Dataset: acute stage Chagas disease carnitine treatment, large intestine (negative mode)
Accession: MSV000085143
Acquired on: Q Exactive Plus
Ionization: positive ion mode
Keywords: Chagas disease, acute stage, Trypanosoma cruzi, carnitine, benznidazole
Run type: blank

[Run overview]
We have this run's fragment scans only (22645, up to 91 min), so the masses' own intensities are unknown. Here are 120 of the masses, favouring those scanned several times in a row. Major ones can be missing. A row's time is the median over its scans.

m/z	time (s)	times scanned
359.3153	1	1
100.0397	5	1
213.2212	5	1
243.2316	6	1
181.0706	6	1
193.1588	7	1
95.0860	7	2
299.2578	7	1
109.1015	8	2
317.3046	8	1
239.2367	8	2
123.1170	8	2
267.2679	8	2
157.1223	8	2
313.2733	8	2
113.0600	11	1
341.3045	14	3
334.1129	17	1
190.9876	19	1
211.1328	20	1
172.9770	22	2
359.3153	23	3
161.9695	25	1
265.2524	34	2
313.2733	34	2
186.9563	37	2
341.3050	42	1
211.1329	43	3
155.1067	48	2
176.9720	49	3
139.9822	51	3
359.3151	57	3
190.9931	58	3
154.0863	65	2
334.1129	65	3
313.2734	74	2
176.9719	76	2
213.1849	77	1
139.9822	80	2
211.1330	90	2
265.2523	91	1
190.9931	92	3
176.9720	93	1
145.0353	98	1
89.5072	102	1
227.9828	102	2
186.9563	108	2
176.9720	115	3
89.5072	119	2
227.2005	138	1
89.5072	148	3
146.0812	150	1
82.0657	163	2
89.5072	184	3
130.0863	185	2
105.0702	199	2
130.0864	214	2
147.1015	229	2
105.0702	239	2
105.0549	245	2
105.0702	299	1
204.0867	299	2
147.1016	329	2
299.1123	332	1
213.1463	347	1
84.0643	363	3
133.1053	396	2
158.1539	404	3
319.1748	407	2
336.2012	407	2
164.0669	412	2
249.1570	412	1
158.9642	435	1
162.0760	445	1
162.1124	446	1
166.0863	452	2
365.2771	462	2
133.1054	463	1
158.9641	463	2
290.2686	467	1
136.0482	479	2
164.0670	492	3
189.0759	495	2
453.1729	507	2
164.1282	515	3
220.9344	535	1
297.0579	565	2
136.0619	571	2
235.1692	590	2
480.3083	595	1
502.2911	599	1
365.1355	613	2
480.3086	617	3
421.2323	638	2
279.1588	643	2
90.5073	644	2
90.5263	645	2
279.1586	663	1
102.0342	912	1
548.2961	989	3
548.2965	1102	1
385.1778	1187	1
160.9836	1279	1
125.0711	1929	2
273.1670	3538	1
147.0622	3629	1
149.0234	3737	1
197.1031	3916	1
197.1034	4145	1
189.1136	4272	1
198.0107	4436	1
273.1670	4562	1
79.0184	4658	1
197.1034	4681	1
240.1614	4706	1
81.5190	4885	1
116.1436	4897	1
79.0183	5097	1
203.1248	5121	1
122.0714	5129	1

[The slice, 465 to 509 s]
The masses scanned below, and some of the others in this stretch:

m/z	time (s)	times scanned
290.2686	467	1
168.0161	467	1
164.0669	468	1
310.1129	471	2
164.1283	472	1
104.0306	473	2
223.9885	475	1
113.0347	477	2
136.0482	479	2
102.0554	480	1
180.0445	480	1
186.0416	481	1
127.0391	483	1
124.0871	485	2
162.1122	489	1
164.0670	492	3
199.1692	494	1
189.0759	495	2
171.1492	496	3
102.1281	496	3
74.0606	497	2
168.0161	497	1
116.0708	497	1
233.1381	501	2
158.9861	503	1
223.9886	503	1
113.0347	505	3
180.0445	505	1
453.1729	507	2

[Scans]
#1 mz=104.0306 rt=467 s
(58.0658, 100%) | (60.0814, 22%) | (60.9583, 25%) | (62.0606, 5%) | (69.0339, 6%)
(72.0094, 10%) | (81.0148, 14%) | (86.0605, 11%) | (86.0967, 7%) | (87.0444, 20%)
No confident formula. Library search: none.

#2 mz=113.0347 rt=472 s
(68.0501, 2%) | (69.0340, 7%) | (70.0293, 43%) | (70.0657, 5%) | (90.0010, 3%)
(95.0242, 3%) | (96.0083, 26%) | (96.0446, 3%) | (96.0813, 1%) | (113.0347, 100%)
Tentatively Uracil, O=c1cc[nH]c(=O)[nH]1 or a related isomer (C4H4N2O2, [M+H]+). Class: Diazines.
Peak formulas, by exact mass: 70.0293 C3H4NO+ (HNCO lost); 95.0242 C4H3N2O+ (H2O lost); 96.0083 C4H2NO2+ (NH3 lost); 113.0347 C4H5N2O2+ precursor
Candidates for C4H4N2O2 [M+H]+, with the chance of each: Uracil, O=c1cc[nH]c(=O)[nH]1, p=49%; not listed, p=51%

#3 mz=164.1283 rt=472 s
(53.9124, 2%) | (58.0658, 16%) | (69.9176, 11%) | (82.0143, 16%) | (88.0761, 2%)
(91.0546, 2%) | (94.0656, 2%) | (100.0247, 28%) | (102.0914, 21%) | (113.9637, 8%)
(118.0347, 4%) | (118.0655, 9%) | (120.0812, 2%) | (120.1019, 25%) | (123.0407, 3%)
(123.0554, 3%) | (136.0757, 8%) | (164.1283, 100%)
Best ion formula, uncertain: C7H18NO3+. This spectrum alone may not be enough to confirm it.

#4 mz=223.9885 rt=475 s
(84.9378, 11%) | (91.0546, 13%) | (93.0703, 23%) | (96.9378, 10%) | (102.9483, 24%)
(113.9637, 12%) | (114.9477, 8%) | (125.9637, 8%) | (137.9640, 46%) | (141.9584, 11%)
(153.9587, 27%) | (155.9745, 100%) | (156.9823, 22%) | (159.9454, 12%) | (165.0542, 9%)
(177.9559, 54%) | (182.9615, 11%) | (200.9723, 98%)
Likely inorganic or metal-containing ion.

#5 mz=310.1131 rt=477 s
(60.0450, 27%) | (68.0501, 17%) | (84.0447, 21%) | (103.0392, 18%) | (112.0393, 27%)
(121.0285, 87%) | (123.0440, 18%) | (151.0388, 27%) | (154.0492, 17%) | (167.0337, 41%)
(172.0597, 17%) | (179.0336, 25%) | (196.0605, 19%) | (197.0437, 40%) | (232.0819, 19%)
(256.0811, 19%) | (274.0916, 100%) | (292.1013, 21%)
[M+H]+ of C11H19NO9; probably N-acetylneuraminate, CC(=O)NC1C(O)CC(O)(C(=O)O)OC1C(O)C(O)CO or a near isomer.
Peak formulas, by exact mass: 60.0450 C2H6NO+; 68.0501 C4H6N+; 84.0447 C4H6NO+; 103.0392 C4H7O3+; 112.0393 C5H6NO2+; 121.0285 C7H5O2+; 123.0440 C7H7O2+; 151.0388 C8H7O3+; 154.0492 C7H8NO3+; 167.0337 C8H7O4+; 172.0597 C7H10NO4+; 179.0336 C9H7O4+; 196.0605 C9H10NO4+; 197.0437 C9H9O5+; 232.0819 C9H14NO6+ (C2H6O3 lost); 256.0811 C11H14NO6+ (3 H2O lost); 274.0916 C11H16NO7+ (2 H2O lost)
Candidates for C11H19NO9 [M+H]+, with the chance of each: N-acetylneuraminate, CC(=O)NC1C(O)CC(O)(C(=O)O)OC1C(O)C(O)CO, p=34%; Aceneuramic acid, CC(=O)NC(C(O)CC(=O)C(=O)O)C(O)C(O)C(O)CO, p=6%; not listed, p=60%

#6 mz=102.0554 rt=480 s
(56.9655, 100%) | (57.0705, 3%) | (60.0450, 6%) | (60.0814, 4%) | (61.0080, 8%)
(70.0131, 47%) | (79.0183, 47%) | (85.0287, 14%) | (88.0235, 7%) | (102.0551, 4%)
Neutral losses: NH3 to 85.0287. Low-mass fragments fit 85.0287 C4H5O2+. No confident formula. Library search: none.

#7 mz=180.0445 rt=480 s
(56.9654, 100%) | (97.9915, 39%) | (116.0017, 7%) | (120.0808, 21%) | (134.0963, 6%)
Reads as calcium adduct ion (CaC6H10N3O+).

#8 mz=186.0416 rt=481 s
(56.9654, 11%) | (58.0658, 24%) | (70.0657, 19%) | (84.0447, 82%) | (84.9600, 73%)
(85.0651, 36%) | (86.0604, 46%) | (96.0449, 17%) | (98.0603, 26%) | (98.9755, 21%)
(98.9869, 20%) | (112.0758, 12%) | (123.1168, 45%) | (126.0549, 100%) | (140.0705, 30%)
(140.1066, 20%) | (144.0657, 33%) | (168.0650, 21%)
Low-mass fragments fit 126.0549 C6H8NO2+, 98.0603 C5H8NO+, 84.0447 C4H6NO+. No confident formula. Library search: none.

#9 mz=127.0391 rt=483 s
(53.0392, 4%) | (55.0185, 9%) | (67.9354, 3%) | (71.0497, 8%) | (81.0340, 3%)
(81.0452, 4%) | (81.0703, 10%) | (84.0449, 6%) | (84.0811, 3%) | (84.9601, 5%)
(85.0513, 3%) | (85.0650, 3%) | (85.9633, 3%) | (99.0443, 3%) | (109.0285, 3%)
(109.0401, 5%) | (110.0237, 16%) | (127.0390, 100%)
Neutral losses: H2O to 109.0285, CO to 99.0443, CH2O2 to 81.0340, C2H2O3 to 53.0392. Low-mass fragments fit 109.0285 C6H5O2+, 99.0443 C5H7O2+, 81.0452 C4H5N2+, 81.0340 C5H5O+. No confident formula. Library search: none.

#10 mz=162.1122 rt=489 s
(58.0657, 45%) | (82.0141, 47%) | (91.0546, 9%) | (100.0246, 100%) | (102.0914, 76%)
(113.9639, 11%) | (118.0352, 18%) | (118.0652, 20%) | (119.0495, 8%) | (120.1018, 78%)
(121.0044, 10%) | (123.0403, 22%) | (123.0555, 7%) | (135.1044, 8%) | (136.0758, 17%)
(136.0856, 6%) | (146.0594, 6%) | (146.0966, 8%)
The ion is C7H16NO3+. Some main peaks are unassigned, so the spectrum may be mixed.

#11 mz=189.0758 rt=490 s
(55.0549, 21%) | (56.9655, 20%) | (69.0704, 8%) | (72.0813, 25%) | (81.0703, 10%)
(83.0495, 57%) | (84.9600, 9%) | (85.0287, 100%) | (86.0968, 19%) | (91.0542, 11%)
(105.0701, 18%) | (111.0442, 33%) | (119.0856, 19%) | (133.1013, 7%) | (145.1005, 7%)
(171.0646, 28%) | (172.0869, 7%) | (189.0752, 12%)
Neutral losses: H2O to 171.0646. Low-mass fragments fit 119.0856 C9H11+, 111.0442 C6H7O2+, 85.0287 C4H5O2+, 83.0495 C5H7O+, 81.0703 C6H9+, 69.0704 C5H9+. No confident formula. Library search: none.

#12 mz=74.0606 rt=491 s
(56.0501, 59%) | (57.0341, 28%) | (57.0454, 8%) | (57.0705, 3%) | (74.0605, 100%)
Best ion formula, uncertain: C3H8NO+.
Peak formulas, by exact mass: 56.0501 C3H6N+ (H2O lost); 57.0341 C3H5O+ (NH3 lost); 74.0605 C3H8NO+ precursor
Candidates for C3H7NO [M+H]+, with the chance of each: 2-aminoprop-2-en-1-ol, C=C(N)CO, p=15%; N-Methylacetamide, CNC(C)=O, p=11%; Propanamide, CCC(N)=O, p=9%; 3-aminoprop-2-en-1-ol, NC=CCO, p=8%; Aminoacetone, CC(=O)CN, p=7%; not listed, p=50%

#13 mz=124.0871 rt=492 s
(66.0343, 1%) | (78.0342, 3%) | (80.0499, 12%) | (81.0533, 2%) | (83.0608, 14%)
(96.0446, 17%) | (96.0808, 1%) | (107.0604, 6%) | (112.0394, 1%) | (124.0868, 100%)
The ion is C6H10N3+.
Peak formulas, by exact mass: 66.0343 C4H4N+ (C2H6N2 lost); 78.0342 C5H4N+ (CH6N2 lost); 80.0499 C5H6N+ (CH4N2 lost); 83.0608 C4H7N2+ (C2H3N lost); 107.0604 C6H7N2+ (NH3 lost); 124.0868 C6H10N3+ precursor

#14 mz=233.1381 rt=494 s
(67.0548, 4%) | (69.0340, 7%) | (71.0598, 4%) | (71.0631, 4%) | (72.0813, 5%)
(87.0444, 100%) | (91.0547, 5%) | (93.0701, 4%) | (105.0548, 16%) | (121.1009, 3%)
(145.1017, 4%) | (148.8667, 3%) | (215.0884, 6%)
Ion C11H21O5+, likely [M+H]+ of C11H20O5; structure open.
Peak formulas, by exact mass: 67.0548 C5H7+; 69.0340 C4H5O+; 87.0444 C4H7O2+; 91.0547 C7H7+; 105.0548 C4H9O3+
Candidates for C11H20O5 [M+H]+, with the chance of each: CC(O)CC(=O)OC(C)CC(=O)OC(C)C (in silico), p=10%; not listed, p=90%

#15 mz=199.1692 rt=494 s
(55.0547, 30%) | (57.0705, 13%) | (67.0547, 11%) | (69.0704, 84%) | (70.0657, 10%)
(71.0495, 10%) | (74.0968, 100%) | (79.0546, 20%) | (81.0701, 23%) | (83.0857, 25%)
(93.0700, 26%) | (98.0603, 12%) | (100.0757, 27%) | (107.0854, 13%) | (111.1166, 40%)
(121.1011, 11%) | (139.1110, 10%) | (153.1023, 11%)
Ion C12H23O2+, likely [M+H]+ of C12H22O2; structure open.
Peak formulas, by exact mass: 55.0547 C4H7+; 57.0705 C4H9+; 67.0547 C5H7+; 69.0704 C5H9+; 71.0495 C4H7O+; 79.0546 C6H7+; 81.0701 C6H9+; 83.0857 C6H11+; 93.0700 C7H9+; 107.0854 C8H11+; 111.1166 C8H15+ (C4H8O2 lost); 121.1011 C9H13+; 139.1110 C9H15O+ (C3H8O lost)

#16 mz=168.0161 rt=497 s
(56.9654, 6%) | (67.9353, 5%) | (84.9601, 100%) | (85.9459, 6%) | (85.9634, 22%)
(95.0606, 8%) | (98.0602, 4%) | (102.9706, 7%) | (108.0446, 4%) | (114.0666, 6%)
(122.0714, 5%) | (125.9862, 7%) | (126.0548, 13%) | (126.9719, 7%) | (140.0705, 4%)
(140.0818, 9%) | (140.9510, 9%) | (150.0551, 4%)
Likely inorganic or metal-containing ion.

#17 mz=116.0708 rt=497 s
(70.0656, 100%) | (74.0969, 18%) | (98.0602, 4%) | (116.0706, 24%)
Likely Proline, O=C(O)C1CCCN1 (C5H9NO2, [M+H]+).
Peak formulas, by exact mass: 70.0656 C4H8N+ pyrrolinium (proline/pyrrolidine immonium); 116.0706 C5H10NO2+ precursor
Candidates for C5H9NO2 [M+H]+, with the chance of each: Proline, O=C(O)C1CCCN1, p=81%; 2-(prop-1-enylamino)acetic acid, CC=CNCC(=O)O, p=3%; not listed, p=16%

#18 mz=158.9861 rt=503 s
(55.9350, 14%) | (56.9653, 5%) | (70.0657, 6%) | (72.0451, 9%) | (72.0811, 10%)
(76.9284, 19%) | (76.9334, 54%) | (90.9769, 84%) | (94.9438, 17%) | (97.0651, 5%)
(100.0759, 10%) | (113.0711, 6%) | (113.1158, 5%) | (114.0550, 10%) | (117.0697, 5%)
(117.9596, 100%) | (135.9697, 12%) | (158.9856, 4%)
Likely inorganic or metal-containing ion.

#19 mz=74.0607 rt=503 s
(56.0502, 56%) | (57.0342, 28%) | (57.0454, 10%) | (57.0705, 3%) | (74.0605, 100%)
Best ion formula, uncertain: C3H8NO+.
Peak formulas, by exact mass: 56.0502 C3H6N+ (H2O lost); 57.0342 C3H5O+ (NH3 lost); 74.0605 C3H8NO+ precursor
Candidates for C3H7NO [M+H]+, with the chance of each: 2-aminoprop-2-en-1-ol, C=C(N)CO, p=15%; N-Methylacetamide, CNC(C)=O, p=11%; Propanamide, CCC(N)=O, p=9%; 3-aminoprop-2-en-1-ol, NC=CCO, p=8%; Aminoacetone, CC(=O)CN, p=7%; not listed, p=50%

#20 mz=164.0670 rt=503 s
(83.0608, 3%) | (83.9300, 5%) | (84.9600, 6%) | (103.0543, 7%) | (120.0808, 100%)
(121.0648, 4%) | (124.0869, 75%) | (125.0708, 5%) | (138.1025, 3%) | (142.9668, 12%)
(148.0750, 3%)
Low-mass fragments fit 103.0543 C8H7+. No confident formula. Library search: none.

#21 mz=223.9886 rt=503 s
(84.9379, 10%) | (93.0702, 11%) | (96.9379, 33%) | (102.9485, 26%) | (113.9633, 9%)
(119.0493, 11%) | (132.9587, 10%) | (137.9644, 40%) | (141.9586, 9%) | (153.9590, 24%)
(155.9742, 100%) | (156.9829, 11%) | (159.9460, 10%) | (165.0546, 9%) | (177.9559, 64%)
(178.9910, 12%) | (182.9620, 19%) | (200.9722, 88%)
Likely inorganic or metal-containing ion.

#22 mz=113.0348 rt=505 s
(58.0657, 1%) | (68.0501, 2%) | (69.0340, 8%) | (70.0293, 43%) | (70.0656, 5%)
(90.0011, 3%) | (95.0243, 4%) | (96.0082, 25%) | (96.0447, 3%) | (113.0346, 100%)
Tentatively Uracil, O=c1cc[nH]c(=O)[nH]1 or a related isomer (C4H4N2O2, [M+H]+). Class: Diazines.
Peak formulas, by exact mass: 70.0293 C3H4NO+ (HNCO lost); 95.0243 C4H3N2O+ (H2O lost); 96.0082 C4H2NO2+ (NH3 lost); 113.0346 C4H5N2O2+ precursor
Candidates for C4H4N2O2 [M+H]+, with the chance of each: Uracil, O=c1cc[nH]c(=O)[nH]1, p=49%; not listed, p=51%

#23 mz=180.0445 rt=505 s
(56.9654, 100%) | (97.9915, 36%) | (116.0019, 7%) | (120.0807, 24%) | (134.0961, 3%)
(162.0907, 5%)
Reads as calcium adduct ion (CaC6H10N3O+).

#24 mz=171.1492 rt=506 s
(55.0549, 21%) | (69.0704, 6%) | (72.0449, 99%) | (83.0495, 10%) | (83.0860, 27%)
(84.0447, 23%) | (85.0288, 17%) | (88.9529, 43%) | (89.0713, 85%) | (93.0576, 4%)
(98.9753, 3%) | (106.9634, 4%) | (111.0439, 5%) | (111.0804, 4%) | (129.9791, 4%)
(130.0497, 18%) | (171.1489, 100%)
Ion C9H19N2O+, likely [M+H]+ of C9H18N2O; structure open.
Peak formulas, by exact mass: 55.0549 C4H7+; 69.0704 C5H9+; 72.0449 C3H6NO+ (C6H13N lost); 83.0495 C5H7O+ (C4H12N2 lost); 83.0860 C6H11+ (C3H8N2O lost); 84.0447 C4H6NO+ (C5H13N lost); 89.0713 C3H9N2O+ (C6H10 lost); 111.0804 C7H11O+ (C2H8N2 lost); 171.1489 C9H19N2O+ precursor
Candidates for C9H18N2O [M+H]+, with the chance of each: 3-Cyclohexyl-1,1-dimethylurea, CN(C)C(=O)NC1CCCCC1, p=35%; not listed, p=65%

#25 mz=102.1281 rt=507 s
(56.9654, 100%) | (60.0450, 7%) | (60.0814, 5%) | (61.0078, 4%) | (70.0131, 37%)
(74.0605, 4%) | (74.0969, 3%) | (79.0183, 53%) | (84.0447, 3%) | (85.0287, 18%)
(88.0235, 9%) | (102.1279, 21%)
No confident formula. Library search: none.

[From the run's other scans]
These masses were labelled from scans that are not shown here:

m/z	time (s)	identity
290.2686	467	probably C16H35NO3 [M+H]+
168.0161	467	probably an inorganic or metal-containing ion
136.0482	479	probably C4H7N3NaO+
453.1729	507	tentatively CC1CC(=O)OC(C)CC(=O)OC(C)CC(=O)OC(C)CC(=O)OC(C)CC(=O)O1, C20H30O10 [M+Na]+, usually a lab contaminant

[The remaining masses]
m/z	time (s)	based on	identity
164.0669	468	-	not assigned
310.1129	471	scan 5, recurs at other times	likely N-acetylneuraminate or an isomer, C11H19NO9 [M+H]+ (perhaps background, or a peak's tail)
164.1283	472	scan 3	tentatively C7H18NO3+
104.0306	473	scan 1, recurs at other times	not assigned (perhaps background, or a peak's tail)
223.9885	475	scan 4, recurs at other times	probably an inorganic or metal-containing ion (perhaps background, or a peak's tail)
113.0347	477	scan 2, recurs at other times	tentatively Uracil or an isomer, C4H4N2O2 [M+H]+ (perhaps background, or a peak's tail)
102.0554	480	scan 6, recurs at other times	not assigned (perhaps background, or a peak's tail)
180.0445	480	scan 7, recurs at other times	probably a calcium adduct ion (perhaps background, or a peak's tail)
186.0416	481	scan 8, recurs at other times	not assigned (perhaps background, or a peak's tail)
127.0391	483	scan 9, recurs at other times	not assigned (perhaps background, or a peak's tail)
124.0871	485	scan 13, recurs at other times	C6H10N3+ (perhaps background, or a peak's tail)
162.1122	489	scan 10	probably C7H16NO3+ (the spectrum may be mixed)
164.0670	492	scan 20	not assigned
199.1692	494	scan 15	probably C12H22O2 [M+H]+
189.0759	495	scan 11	not assigned
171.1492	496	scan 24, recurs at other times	probably C9H18N2O [M+H]+ (perhaps background, or a peak's tail)
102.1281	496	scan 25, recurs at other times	not assigned (perhaps background, or a peak's tail)
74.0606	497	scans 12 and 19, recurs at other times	tentatively C3H8NO+ (perhaps background, or a peak's tail)
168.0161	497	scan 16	probably an inorganic or metal-containing ion
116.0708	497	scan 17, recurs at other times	likely Proline, C5H9NO2 [M+H]+ (perhaps background, or a peak's tail)
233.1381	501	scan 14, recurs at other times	probably C11H20O5 [M+H]+ (perhaps background, or a peak's tail)
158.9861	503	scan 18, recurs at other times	probably an inorganic or metal-containing ion (perhaps background, or a peak's tail)
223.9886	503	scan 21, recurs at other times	probably an inorganic or metal-containing ion (perhaps background, or a peak's tail)
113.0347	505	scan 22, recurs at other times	tentatively Uracil or an isomer, C4H4N2O2 [M+H]+ (perhaps background, or a peak's tail)
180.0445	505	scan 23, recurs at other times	probably a calcium adduct ion (perhaps background, or a peak's tail)